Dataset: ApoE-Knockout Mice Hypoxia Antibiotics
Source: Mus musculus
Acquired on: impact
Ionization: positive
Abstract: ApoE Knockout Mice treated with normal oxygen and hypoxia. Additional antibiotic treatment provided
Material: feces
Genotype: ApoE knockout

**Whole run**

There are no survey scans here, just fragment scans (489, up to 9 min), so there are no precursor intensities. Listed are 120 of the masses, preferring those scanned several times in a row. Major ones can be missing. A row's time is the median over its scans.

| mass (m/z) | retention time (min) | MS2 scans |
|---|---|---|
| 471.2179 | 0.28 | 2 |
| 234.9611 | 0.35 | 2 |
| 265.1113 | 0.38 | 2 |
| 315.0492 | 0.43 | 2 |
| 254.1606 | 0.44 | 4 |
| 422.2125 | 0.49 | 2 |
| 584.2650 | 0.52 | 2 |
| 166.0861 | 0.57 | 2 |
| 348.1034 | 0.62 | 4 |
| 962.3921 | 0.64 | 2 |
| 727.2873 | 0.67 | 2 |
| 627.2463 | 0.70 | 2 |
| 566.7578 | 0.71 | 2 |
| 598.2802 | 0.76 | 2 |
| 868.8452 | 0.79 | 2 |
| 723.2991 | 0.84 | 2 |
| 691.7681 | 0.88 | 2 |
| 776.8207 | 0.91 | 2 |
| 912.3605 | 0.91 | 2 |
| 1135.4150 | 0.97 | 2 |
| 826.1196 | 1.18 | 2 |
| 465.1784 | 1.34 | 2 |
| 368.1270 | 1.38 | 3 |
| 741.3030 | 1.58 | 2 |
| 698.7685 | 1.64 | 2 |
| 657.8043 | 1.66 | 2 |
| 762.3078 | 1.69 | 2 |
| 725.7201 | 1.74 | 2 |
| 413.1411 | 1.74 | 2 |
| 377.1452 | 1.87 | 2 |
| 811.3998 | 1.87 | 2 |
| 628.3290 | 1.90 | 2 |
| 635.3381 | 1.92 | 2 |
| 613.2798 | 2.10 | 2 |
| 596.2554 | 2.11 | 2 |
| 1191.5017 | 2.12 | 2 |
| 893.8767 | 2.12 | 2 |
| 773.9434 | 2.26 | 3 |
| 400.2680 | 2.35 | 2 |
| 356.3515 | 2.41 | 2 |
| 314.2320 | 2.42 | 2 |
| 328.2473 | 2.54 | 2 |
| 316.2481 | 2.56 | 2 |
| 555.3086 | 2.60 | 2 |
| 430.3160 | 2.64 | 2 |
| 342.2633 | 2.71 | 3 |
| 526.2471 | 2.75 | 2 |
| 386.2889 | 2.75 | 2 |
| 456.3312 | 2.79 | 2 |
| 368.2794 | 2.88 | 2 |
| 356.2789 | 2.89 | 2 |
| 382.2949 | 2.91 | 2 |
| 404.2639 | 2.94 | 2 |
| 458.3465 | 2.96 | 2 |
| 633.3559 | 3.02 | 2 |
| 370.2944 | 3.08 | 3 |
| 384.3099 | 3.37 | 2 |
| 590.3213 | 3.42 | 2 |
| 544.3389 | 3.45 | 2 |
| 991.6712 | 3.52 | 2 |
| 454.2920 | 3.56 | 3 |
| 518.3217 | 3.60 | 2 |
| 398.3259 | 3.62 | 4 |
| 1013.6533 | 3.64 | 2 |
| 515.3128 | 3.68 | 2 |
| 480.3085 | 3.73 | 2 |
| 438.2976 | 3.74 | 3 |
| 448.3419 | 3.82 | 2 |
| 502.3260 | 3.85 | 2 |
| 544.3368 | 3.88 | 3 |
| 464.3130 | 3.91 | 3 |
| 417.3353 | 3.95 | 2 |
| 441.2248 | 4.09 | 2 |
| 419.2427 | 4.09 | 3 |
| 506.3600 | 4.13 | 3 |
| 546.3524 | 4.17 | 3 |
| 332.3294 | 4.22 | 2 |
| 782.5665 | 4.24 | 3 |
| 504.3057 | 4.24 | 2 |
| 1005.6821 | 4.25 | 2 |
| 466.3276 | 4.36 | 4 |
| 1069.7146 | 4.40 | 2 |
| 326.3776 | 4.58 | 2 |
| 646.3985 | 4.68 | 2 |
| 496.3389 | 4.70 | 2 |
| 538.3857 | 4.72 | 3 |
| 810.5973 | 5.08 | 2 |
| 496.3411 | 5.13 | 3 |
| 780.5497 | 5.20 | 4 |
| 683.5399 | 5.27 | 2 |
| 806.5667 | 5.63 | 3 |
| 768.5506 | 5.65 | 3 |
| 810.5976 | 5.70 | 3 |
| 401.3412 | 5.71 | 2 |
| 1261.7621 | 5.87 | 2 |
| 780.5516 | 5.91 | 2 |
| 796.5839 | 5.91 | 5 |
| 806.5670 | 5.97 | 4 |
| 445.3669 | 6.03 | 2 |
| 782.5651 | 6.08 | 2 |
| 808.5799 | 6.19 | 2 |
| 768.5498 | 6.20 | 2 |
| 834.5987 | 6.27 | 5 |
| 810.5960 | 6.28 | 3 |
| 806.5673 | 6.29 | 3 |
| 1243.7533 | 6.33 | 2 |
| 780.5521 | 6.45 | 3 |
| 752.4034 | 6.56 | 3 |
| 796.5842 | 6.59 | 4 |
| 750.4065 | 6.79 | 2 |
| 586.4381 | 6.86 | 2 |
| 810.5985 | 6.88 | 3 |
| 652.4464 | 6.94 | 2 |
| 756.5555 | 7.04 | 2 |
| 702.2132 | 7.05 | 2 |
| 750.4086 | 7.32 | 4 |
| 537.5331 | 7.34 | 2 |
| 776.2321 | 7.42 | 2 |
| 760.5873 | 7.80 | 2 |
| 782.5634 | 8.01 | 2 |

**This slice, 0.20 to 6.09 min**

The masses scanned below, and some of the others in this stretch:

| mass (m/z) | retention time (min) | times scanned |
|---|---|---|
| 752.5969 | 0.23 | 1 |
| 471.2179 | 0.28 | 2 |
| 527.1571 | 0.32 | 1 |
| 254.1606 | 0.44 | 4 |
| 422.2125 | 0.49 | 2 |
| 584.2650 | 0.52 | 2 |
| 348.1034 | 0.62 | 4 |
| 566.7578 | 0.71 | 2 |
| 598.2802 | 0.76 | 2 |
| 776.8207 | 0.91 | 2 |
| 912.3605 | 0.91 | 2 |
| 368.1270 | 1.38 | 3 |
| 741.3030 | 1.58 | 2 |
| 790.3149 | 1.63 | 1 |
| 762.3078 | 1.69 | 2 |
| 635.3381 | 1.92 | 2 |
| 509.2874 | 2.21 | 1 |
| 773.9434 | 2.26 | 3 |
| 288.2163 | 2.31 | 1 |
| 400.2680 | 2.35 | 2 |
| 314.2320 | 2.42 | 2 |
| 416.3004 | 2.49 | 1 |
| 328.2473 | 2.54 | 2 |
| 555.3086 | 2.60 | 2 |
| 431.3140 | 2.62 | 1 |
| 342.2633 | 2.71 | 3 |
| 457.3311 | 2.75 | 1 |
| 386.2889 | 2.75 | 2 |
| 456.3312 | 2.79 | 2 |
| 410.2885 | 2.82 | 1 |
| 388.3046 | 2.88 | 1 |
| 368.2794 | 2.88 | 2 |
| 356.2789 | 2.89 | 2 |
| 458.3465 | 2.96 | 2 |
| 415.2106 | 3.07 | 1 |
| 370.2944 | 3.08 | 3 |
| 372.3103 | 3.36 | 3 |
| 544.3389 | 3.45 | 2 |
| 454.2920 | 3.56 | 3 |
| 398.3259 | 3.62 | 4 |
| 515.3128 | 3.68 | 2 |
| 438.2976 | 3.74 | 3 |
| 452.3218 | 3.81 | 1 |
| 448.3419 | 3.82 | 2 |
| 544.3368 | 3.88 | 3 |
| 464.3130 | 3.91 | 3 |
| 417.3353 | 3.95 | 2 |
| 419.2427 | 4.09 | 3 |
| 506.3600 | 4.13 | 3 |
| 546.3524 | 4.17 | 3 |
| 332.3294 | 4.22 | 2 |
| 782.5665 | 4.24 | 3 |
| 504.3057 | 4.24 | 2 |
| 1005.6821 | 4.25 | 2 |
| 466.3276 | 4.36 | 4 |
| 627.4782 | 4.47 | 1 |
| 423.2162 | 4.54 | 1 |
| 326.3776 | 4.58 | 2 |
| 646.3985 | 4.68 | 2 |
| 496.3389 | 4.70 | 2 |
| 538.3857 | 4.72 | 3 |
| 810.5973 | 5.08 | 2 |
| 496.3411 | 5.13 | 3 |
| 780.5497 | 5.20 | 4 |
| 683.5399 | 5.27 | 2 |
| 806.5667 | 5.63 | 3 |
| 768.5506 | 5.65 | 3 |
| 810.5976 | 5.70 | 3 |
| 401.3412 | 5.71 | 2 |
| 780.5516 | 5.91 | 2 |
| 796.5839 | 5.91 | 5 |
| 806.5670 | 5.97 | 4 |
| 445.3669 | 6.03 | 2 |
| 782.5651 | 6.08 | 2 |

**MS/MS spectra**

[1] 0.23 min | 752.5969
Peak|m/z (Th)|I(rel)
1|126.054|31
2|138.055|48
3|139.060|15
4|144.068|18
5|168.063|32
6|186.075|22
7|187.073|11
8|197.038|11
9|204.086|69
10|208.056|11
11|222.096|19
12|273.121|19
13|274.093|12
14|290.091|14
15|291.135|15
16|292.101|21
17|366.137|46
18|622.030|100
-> Low-mass fragments fit 138.055 C7H8NO2+, 126.054 C6H8NO2+.

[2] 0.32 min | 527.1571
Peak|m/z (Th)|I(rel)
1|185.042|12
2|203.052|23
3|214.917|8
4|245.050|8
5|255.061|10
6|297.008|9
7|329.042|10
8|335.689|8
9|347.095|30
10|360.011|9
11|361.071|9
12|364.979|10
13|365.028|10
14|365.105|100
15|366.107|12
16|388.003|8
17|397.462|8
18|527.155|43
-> Composition C18H32NaO16+; not identified further. (p = 1.00). Class: Organooxygen compounds.
Peak formulas, by exact mass: 203.052 C6H12NaO6+; 245.050 C6H13O10+; 297.008 C8H9O12+; 361.071 C12H18NaO11+; 365.105 C12H22NaO11+; 527.155 C18H32NaO16+ (precursor)

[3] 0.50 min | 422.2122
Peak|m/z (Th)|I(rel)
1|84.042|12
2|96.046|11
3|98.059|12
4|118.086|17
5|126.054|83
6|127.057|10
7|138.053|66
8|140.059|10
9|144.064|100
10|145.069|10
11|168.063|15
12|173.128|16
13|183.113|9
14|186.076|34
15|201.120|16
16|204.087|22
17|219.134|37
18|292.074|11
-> Ion C17H32N3O9+, likely [M+H]+ of C17H31N3O9; structure open. This scan alone may not settle the call. (p = 0.86).
Peak formulas, by exact mass: 98.059 C5H8NO+; 118.086 C5H12NO2+; 126.054 C6H8NO2+; 144.064 C6H10NO3+; 173.128 C8H17N2O2+; 204.087 C8H14NO5+
Ranked candidates for C17H31N3O9 [M+H]+: CC(=O)NC1C(OC(C)C(N)C(=O)NC(C(=O)O)C(C)C)OC(CO)C(O)C1O (in silico), p=14%; none of these, p=86%

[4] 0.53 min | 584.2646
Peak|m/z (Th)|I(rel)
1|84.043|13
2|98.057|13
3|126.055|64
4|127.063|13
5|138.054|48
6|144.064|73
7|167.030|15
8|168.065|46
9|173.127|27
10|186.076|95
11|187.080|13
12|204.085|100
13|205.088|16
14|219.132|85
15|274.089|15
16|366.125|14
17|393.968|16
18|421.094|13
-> Ion C23H42N3O14+, likely [M+H]+ of C23H41N3O14; structure open. (p = 0.92).
Peak formulas, by exact mass: 84.043 C4H6NO+; 126.055 C6H8NO2+; 138.054 C7H8NO2+; 144.064 C6H10NO3+; 168.065 C8H10NO3+; 173.127 C8H17N2O2+; 186.076 C8H12NO4+; 204.085 C8H14NO5+; 219.132 C9H19N2O4+; 366.125 C13H22N2O10+•

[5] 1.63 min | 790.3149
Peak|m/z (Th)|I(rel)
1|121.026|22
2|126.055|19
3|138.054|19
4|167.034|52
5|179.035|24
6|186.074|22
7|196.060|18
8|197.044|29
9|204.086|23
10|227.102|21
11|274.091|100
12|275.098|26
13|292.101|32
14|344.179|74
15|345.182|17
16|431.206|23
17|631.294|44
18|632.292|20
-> Low-mass fragments fit 138.054 C7H8NO2+.

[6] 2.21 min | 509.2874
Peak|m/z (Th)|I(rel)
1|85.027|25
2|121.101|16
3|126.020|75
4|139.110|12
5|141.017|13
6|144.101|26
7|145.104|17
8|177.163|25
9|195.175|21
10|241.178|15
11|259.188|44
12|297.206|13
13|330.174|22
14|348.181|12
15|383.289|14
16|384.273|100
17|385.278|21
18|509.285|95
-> Ion C23H45N2O8S+, likely [M+H]+ of C23H44N2O8S; structure open. (p = 0.92). Class: Fatty Acyls.
Peak formulas, by exact mass: 85.027 C4H5O2+; 121.101 C9H13+; 139.110 C9H15O+; 141.017 C6H5O4+; 144.101 C7H14NO2+; 145.104 C8H17S+; 177.163 C13H21+; 241.178 C14H25O3+; 259.188 C14H27O4+; 348.181 C16H30NO5S+; 383.289 C21H39N2O4+; 384.273 C21H38NO5+; 509.285 C23H45N2O8S+ (precursor)
Ranked candidates for C23H44N2O8S [M+H]+: C[N+](C)(C)CC(CC(=O)[O-])OC(=O)CCCCCCCCCCCCC(=O)NCCS(=O)(=O)O (in silico), p=22%; none of these, p=78%

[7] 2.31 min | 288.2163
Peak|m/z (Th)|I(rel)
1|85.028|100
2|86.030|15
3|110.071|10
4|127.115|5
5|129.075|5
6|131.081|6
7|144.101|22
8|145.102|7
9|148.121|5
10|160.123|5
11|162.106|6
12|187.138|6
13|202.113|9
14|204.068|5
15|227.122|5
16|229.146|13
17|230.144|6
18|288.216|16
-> Composition C15H30NO4+; not identified further. (p = 1.00). Class: Fatty Acyls.
Peak formulas, by exact mass: 85.028 C4H5O2+; 144.101 C7H14NO2+; 288.216 C15H30NO4+ (precursor)

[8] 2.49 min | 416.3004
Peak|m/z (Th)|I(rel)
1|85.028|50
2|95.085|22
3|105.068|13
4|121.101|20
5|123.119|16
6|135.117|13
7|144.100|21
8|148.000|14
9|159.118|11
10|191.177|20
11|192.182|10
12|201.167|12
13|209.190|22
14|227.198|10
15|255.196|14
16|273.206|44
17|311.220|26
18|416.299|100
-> Level 3: CAR 15:1;O2 | C22H41NO6 | [M+H]+. The places of the oxygens and of any double bond are not determined.
Peak formulas, by exact mass: 85.028 C4H5O2+; 95.085 C7H11+; 105.068 C8H9+; 121.101 C9H13+; 135.117 C10H15+; 144.100 C7H14NO2+; 209.190 C14H25O+; 273.206 C15H29O4+; 311.220 C18H31O4+; 416.299 C22H42NO6+ (precursor)

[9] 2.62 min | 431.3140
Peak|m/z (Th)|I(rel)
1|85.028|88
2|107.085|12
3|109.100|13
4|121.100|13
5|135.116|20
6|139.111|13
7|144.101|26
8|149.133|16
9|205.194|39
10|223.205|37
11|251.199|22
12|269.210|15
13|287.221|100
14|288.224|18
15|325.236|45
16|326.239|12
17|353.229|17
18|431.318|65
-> Best ion formula, uncertain: C27H43O4+. (p = 0.65).
Peak formulas, by exact mass: 85.028 C4H5O2+; 107.085 C8H11+; 109.100 C8H13+; 121.100 C9H13+; 135.116 C10H15+; 139.111 C9H15O+; 149.133 C11H17+; 205.194 C15H25+; 223.205 C15H27O+; 251.199 C16H27O2+; 269.210 C16H29O3+; 287.221 C16H31O4+; 325.236 C19H33O4+; 431.318 C27H43O4+ (precursor)

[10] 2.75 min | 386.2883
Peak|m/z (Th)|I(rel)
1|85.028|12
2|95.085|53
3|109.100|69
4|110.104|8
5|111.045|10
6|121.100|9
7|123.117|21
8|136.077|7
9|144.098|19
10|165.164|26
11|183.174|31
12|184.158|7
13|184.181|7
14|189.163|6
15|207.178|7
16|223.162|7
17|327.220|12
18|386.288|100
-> Composition C21H40NO5+; not identified further. (p = 1.00).
Peak formulas, by exact mass: 85.028 C4H5O2+; 95.085 C7H11+; 109.100 C8H13+; 121.100 C9H13+; 123.117 C9H15+; 183.174 C12H23O+; 189.163 C14H21+; 386.288 C21H40NO5+ (precursor)

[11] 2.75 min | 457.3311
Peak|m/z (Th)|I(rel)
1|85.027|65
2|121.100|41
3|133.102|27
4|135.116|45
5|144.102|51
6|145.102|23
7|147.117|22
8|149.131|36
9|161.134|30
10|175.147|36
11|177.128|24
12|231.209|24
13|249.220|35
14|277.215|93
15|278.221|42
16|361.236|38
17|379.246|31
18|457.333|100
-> Ion C29H45O4+, likely [M+H]+ of C29H44O4; structure open. This scan alone may not settle the call. (p = 0.73).
Peak formulas, by exact mass: 85.027 C4H5O2+; 133.102 C10H13+; 135.116 C10H15+; 147.117 C11H15+; 149.131 C11H17+; 175.147 C13H19+; 231.209 C17H27+; 249.220 C17H29O+; 277.215 C18H29O2+; 361.236 C22H33O4+ loss of C7H12; 457.333 C29H45O4+ (precursor)
Ranked candidates for C29H44O4 [M+H]+: 30-Norhederagenin, C=C1CCC2(C(=O)O)CCC3(C)C(=CCC4C5(C)CCC(O)C(C)(CO)C5CCC43C)C2C1, p=15%; CC1CCCC2(C(=O)O)CCC3(C)C(=CCC4C5(C)CC(O)C(=O)C(C)(C)C5CCC43C)C12, p=3%; none of these, p=82%

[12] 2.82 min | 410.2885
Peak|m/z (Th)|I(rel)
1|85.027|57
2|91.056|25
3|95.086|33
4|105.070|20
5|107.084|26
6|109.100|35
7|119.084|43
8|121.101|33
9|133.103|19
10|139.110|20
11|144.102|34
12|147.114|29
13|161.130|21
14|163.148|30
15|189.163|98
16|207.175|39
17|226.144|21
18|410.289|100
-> [M+H]+ of CAR 16:3;O, C23H39NO5 (rule-based lipid annotation).
Peak formulas, by exact mass: 85.027 C4H5O2+; 95.086 C7H11+; 107.084 C8H11+; 109.100 C8H13+; 119.084 C9H11+; 121.101 C9H13+; 163.148 C12H19+; 189.163 C14H21+; 410.289 C23H40NO5+ (precursor)

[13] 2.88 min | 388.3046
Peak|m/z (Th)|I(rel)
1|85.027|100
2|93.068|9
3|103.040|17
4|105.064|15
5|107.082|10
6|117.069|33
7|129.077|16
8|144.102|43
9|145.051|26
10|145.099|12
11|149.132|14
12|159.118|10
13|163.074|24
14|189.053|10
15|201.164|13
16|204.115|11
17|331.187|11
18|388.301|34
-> Lipid: CAR 14:0;O (C21H41NO5, [M+H]+).
Peak formulas, by exact mass: 93.068 C7H9+; 117.069 C9H9+; 149.132 C11H17+; 201.164 C15H21+; 388.301 C21H42NO5+ (precursor)

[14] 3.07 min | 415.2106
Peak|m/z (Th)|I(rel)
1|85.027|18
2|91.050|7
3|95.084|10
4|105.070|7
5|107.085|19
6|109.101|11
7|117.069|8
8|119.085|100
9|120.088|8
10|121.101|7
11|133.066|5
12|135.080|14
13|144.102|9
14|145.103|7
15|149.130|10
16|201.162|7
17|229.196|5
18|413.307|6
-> Composition C24H31O6+; not identified further. (p = 0.99).
Peak formulas, by exact mass: 85.027 C4H5O2+; 105.070 C8H9+; 107.085 C8H11+; 109.101 C8H13+; 117.069 C9H9+; 119.085 C9H11+; 121.101 C9H13+; 135.080 C9H11O+; 201.162 C15H21+
Ranked candidates: Gelomulide O, CC(=O)OC1CC(OC(C)=O)C2(C)C(CCC34OC3C3=C(C)C(=O)OC3CC42)C1(C)C as [M+H-H2O]+, p=10%; Dimethyldibenzylidene sorbitol, Cc1ccc(C2OC3COC(c4ccc(C)c(C)c4)OC3C(C(O)CO)O2)cc1C as [M+H]+, p=5%; none of these, p=85%

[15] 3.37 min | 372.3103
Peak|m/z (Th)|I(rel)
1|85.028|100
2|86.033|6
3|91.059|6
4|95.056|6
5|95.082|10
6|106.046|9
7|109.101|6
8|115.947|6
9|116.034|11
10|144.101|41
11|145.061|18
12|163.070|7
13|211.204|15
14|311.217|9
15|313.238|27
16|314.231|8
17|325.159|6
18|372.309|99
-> Composition C21H42NO4+; not identified further. (p = 0.99). Class: Fatty Acyls.
Peak formulas, by exact mass: 85.028 C4H5O2+; 109.101 C8H13+; 116.034 C4H6NO3+; 144.101 C7H14NO2+; 211.204 C14H27O+; 314.231 C17H32NO4+ loss of C4H10; 372.309 C21H42NO4+ (precursor)

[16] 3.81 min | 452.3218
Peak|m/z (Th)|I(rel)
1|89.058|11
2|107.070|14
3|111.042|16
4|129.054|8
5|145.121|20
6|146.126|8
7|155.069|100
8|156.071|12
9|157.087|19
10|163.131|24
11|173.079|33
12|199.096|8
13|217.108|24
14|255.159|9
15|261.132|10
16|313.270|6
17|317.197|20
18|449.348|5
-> Best ion formula, uncertain: C22H46NO8+. (p = 0.80).
Peak formulas, by exact mass: 89.058 C4H9O2+; 107.070 C4H11O3+; 129.054 C6H9O3+; 145.121 C8H17O2+; 155.069 C8H11O3+; 163.131 C8H19O3+; 173.079 C8H13O4+; 199.096 C10H15O4+; 217.108 C13H15NO2+•

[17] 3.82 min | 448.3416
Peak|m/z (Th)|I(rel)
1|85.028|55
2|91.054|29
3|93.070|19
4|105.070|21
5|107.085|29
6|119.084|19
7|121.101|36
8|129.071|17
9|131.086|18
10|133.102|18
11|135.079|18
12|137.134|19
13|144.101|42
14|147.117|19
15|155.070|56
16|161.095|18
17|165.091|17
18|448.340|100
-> Composition C27H46NO4+; not identified further. (p = 0.99).
Peak formulas, by exact mass: 85.028 C4H5O2+; 91.054 C7H7+; 93.070 C7H9+; 105.070 C8H9+; 107.085 C8H11+; 119.084 C9H11+; 121.101 C9H13+; 135.079 C9H11O+; 144.101 C7H14NO2+; 147.117 C11H15+; 155.070 C8H11O3+; 161.095 C11H13O+; 165.091 C10H13O2+; 448.340 C27H46NO4+ (precursor)

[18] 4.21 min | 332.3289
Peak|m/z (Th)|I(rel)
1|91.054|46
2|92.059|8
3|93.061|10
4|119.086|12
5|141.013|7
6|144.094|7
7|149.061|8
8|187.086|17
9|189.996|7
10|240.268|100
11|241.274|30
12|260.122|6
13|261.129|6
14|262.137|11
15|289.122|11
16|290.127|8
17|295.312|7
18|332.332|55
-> Low-mass fragments fit 91.054 C7H7+. Often a marker: 91.054 (benzyl or tropylium); isomers are possible.

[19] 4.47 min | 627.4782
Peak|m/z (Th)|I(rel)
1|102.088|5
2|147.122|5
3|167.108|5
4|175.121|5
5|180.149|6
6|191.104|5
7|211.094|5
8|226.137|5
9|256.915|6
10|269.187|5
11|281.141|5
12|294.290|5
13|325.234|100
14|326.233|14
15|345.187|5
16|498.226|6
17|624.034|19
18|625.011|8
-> Best ion formula, uncertain: C34H68NaO8+. This scan alone may not settle the call. (p = 0.72).
Peak formulas, by exact mass: 211.094 C9H16NaO4+; 325.234 C17H34NaO4+; 345.187 C15H30NaO7+

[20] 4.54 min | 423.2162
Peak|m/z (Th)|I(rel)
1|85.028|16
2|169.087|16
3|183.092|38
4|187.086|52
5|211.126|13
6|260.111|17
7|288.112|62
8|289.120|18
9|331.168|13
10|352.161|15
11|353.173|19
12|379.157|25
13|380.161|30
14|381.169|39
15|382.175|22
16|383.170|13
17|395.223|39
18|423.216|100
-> Best ion formula, uncertain: C27H27N4O+. This scan alone may not settle the call.

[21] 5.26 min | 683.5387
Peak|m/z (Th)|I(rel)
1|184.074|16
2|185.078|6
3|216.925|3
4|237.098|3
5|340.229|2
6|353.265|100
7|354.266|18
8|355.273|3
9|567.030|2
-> Composition C38H76NaO8+; not identified further. (p = 0.95).
Peak formulas, by exact mass: 353.265 C19H38NaO4+

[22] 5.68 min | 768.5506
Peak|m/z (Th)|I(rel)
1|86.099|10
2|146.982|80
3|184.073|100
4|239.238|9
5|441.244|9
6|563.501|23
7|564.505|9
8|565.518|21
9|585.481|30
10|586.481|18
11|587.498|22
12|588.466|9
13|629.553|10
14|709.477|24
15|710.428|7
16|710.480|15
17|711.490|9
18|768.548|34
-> Best ion formula, uncertain: C43H79NO8P+. (p = 0.52). Class: Glycerophospholipids.
Peak formulas, by exact mass: 184.073 C5H15NO4P+; 563.501 C36H67O4+; 565.518 C36H69O4+; 586.481 C37H64NO4+; 709.477 C40H70O8P+ loss of C3H9N; 711.490 C40H72O8P+ loss of C3H7N; 768.548 C43H79NO8P+ (precursor)

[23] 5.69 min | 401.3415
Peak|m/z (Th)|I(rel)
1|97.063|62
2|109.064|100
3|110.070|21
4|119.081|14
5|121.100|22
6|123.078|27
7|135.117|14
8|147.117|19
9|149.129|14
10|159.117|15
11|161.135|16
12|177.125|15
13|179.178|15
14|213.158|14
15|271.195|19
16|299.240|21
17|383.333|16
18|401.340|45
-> Composition C27H45O2+; not identified further.

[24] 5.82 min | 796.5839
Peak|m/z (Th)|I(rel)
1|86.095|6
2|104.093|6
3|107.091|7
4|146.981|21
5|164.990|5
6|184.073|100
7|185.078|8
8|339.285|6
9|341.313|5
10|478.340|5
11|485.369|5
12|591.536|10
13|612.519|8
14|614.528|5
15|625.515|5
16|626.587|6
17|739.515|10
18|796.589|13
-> Best ion formula, uncertain: C45H83NO8P+.
Peak formulas, by exact mass: 86.095 C5H12N+; 184.073 C5H15NO4P+; 591.536 C41H69NO+•; 614.528 C43H68NO+; 796.589 C45H83NO8P+ (precursor)

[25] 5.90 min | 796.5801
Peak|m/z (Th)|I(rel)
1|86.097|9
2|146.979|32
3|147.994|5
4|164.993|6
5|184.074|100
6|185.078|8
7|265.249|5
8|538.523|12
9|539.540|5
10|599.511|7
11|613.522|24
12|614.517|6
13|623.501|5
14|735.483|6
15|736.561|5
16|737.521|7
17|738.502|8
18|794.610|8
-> Composition C45H83NO8P+; not identified further. This scan alone may not settle the call.

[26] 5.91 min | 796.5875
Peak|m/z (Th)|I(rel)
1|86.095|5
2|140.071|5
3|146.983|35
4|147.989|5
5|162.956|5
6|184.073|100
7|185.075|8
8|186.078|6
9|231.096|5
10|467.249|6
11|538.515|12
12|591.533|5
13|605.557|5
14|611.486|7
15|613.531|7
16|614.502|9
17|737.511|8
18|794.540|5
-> Best ion formula, uncertain: C45H83NO8P+.
Peak formulas, by exact mass: 86.095 C5H12N+; 146.983 C4H4O4P+; 184.073 C5H15NO4P+; 538.515 C34H68NO3+; 591.533 C38H71O4+

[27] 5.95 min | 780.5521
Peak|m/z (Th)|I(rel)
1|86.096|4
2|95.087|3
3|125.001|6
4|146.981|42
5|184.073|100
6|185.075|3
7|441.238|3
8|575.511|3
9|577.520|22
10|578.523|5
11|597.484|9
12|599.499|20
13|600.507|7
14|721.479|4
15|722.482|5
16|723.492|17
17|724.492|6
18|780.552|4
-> Best ion formula, uncertain: C42H80NNaO8P+. (p = 0.62). Class: Glycerophospholipids.
Peak formulas, by exact mass: 86.096 C5H12N+; 146.981 C2H5NaO4P+; 577.520 C40H67NO+•; 723.492 C39H73NaO8P+ loss of C3H7N; 780.552 C42H80NNaO8P+ (precursor)

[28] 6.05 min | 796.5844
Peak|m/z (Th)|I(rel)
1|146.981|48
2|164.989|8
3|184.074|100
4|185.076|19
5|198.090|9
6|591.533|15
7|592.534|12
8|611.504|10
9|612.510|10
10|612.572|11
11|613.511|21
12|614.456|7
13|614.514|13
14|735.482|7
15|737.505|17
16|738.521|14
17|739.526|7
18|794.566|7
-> Ion C45H83NO8P+, likely [M+H]+ of C45H82NO8P; structure open. (p = 0.90). Class: Glycerophospholipids.
Peak formulas, by exact mass: 198.090 C13H12NO+; 591.533 C38H71O4+

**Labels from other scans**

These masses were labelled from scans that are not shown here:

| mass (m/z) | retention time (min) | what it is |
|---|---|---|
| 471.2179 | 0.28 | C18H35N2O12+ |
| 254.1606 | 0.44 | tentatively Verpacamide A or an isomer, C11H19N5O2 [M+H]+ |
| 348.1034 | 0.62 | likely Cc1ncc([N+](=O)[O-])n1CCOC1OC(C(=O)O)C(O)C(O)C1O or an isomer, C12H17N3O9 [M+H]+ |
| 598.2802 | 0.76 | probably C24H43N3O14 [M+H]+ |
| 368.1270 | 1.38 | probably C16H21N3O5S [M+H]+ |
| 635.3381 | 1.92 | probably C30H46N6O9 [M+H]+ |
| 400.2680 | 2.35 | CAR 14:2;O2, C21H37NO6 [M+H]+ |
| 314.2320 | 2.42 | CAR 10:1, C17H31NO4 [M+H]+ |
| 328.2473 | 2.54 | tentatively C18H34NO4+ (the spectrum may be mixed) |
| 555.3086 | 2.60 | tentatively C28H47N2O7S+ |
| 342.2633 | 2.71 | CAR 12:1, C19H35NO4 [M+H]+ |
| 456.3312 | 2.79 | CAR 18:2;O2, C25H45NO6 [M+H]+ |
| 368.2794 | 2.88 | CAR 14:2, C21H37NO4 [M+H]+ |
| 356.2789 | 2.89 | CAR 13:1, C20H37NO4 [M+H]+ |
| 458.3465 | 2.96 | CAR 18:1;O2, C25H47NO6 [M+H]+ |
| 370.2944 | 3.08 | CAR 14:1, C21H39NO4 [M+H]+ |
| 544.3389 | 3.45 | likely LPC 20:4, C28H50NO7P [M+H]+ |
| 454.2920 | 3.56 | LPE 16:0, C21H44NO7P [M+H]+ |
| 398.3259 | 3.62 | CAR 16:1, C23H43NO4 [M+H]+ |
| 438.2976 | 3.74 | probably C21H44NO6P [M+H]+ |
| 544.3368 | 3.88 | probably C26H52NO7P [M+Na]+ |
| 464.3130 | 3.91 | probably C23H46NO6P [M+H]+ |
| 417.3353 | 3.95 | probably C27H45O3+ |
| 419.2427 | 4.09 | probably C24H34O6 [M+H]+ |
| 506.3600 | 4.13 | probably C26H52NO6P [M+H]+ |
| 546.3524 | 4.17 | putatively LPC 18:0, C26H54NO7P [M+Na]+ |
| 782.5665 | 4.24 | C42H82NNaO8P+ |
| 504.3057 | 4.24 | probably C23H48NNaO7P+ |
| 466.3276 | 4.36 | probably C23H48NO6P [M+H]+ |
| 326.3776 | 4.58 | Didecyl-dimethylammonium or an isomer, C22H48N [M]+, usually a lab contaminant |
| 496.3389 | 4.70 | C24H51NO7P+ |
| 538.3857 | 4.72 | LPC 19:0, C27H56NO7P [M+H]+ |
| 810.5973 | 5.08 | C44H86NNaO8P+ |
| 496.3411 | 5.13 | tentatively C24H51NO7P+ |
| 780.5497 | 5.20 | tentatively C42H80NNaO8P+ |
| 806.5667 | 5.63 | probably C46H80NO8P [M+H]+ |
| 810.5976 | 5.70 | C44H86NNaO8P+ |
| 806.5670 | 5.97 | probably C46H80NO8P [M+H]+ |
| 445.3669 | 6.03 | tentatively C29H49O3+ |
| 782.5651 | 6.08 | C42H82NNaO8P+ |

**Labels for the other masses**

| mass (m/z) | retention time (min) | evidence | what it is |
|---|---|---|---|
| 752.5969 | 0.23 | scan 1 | unassigned |
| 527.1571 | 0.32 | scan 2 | C18H32NaO16+ |
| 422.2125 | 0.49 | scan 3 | probably C17H31N3O9 [M+H]+ |
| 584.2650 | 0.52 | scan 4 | probably C23H41N3O14 [M+H]+ |
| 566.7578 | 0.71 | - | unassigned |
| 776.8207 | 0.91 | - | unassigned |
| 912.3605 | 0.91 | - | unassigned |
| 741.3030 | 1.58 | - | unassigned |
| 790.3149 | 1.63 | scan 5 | unassigned |
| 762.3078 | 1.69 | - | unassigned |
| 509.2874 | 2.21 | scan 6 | probably C23H44N2O8S [M+H]+ |
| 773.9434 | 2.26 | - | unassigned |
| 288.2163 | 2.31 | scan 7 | C15H30NO4+ |
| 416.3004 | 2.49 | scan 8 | CAR 15:1;O2, C22H41NO6 [M+H]+ |
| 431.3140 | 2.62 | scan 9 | tentatively C27H43O4+ |
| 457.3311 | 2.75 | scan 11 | probably C29H44O4 [M+H]+ |
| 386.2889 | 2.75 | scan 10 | C21H40NO5+ |
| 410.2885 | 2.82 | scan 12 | CAR 16:3;O, C23H39NO5 [M+H]+ |
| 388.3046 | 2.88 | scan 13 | CAR 14:0;O, C21H41NO5 [M+H]+ |
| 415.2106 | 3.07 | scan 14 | C24H31O6+ |
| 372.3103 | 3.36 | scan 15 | C21H42NO4+ |
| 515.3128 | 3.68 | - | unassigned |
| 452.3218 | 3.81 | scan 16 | tentatively C22H46NO8+ |
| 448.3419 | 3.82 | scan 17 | C27H46NO4+ |
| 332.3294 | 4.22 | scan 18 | unassigned |
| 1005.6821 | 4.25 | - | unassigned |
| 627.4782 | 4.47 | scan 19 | tentatively C34H68NaO8+ |
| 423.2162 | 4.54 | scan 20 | tentatively C27H27N4O+ |
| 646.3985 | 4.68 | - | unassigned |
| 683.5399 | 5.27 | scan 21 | C38H76NaO8+ |
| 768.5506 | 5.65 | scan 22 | tentatively C43H79NO8P+ |
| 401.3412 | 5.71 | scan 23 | probably C27H45O2+ |
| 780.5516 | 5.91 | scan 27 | tentatively C42H80NNaO8P+ |
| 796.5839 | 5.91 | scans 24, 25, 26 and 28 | probably C45H82NO8P [M+H]+ |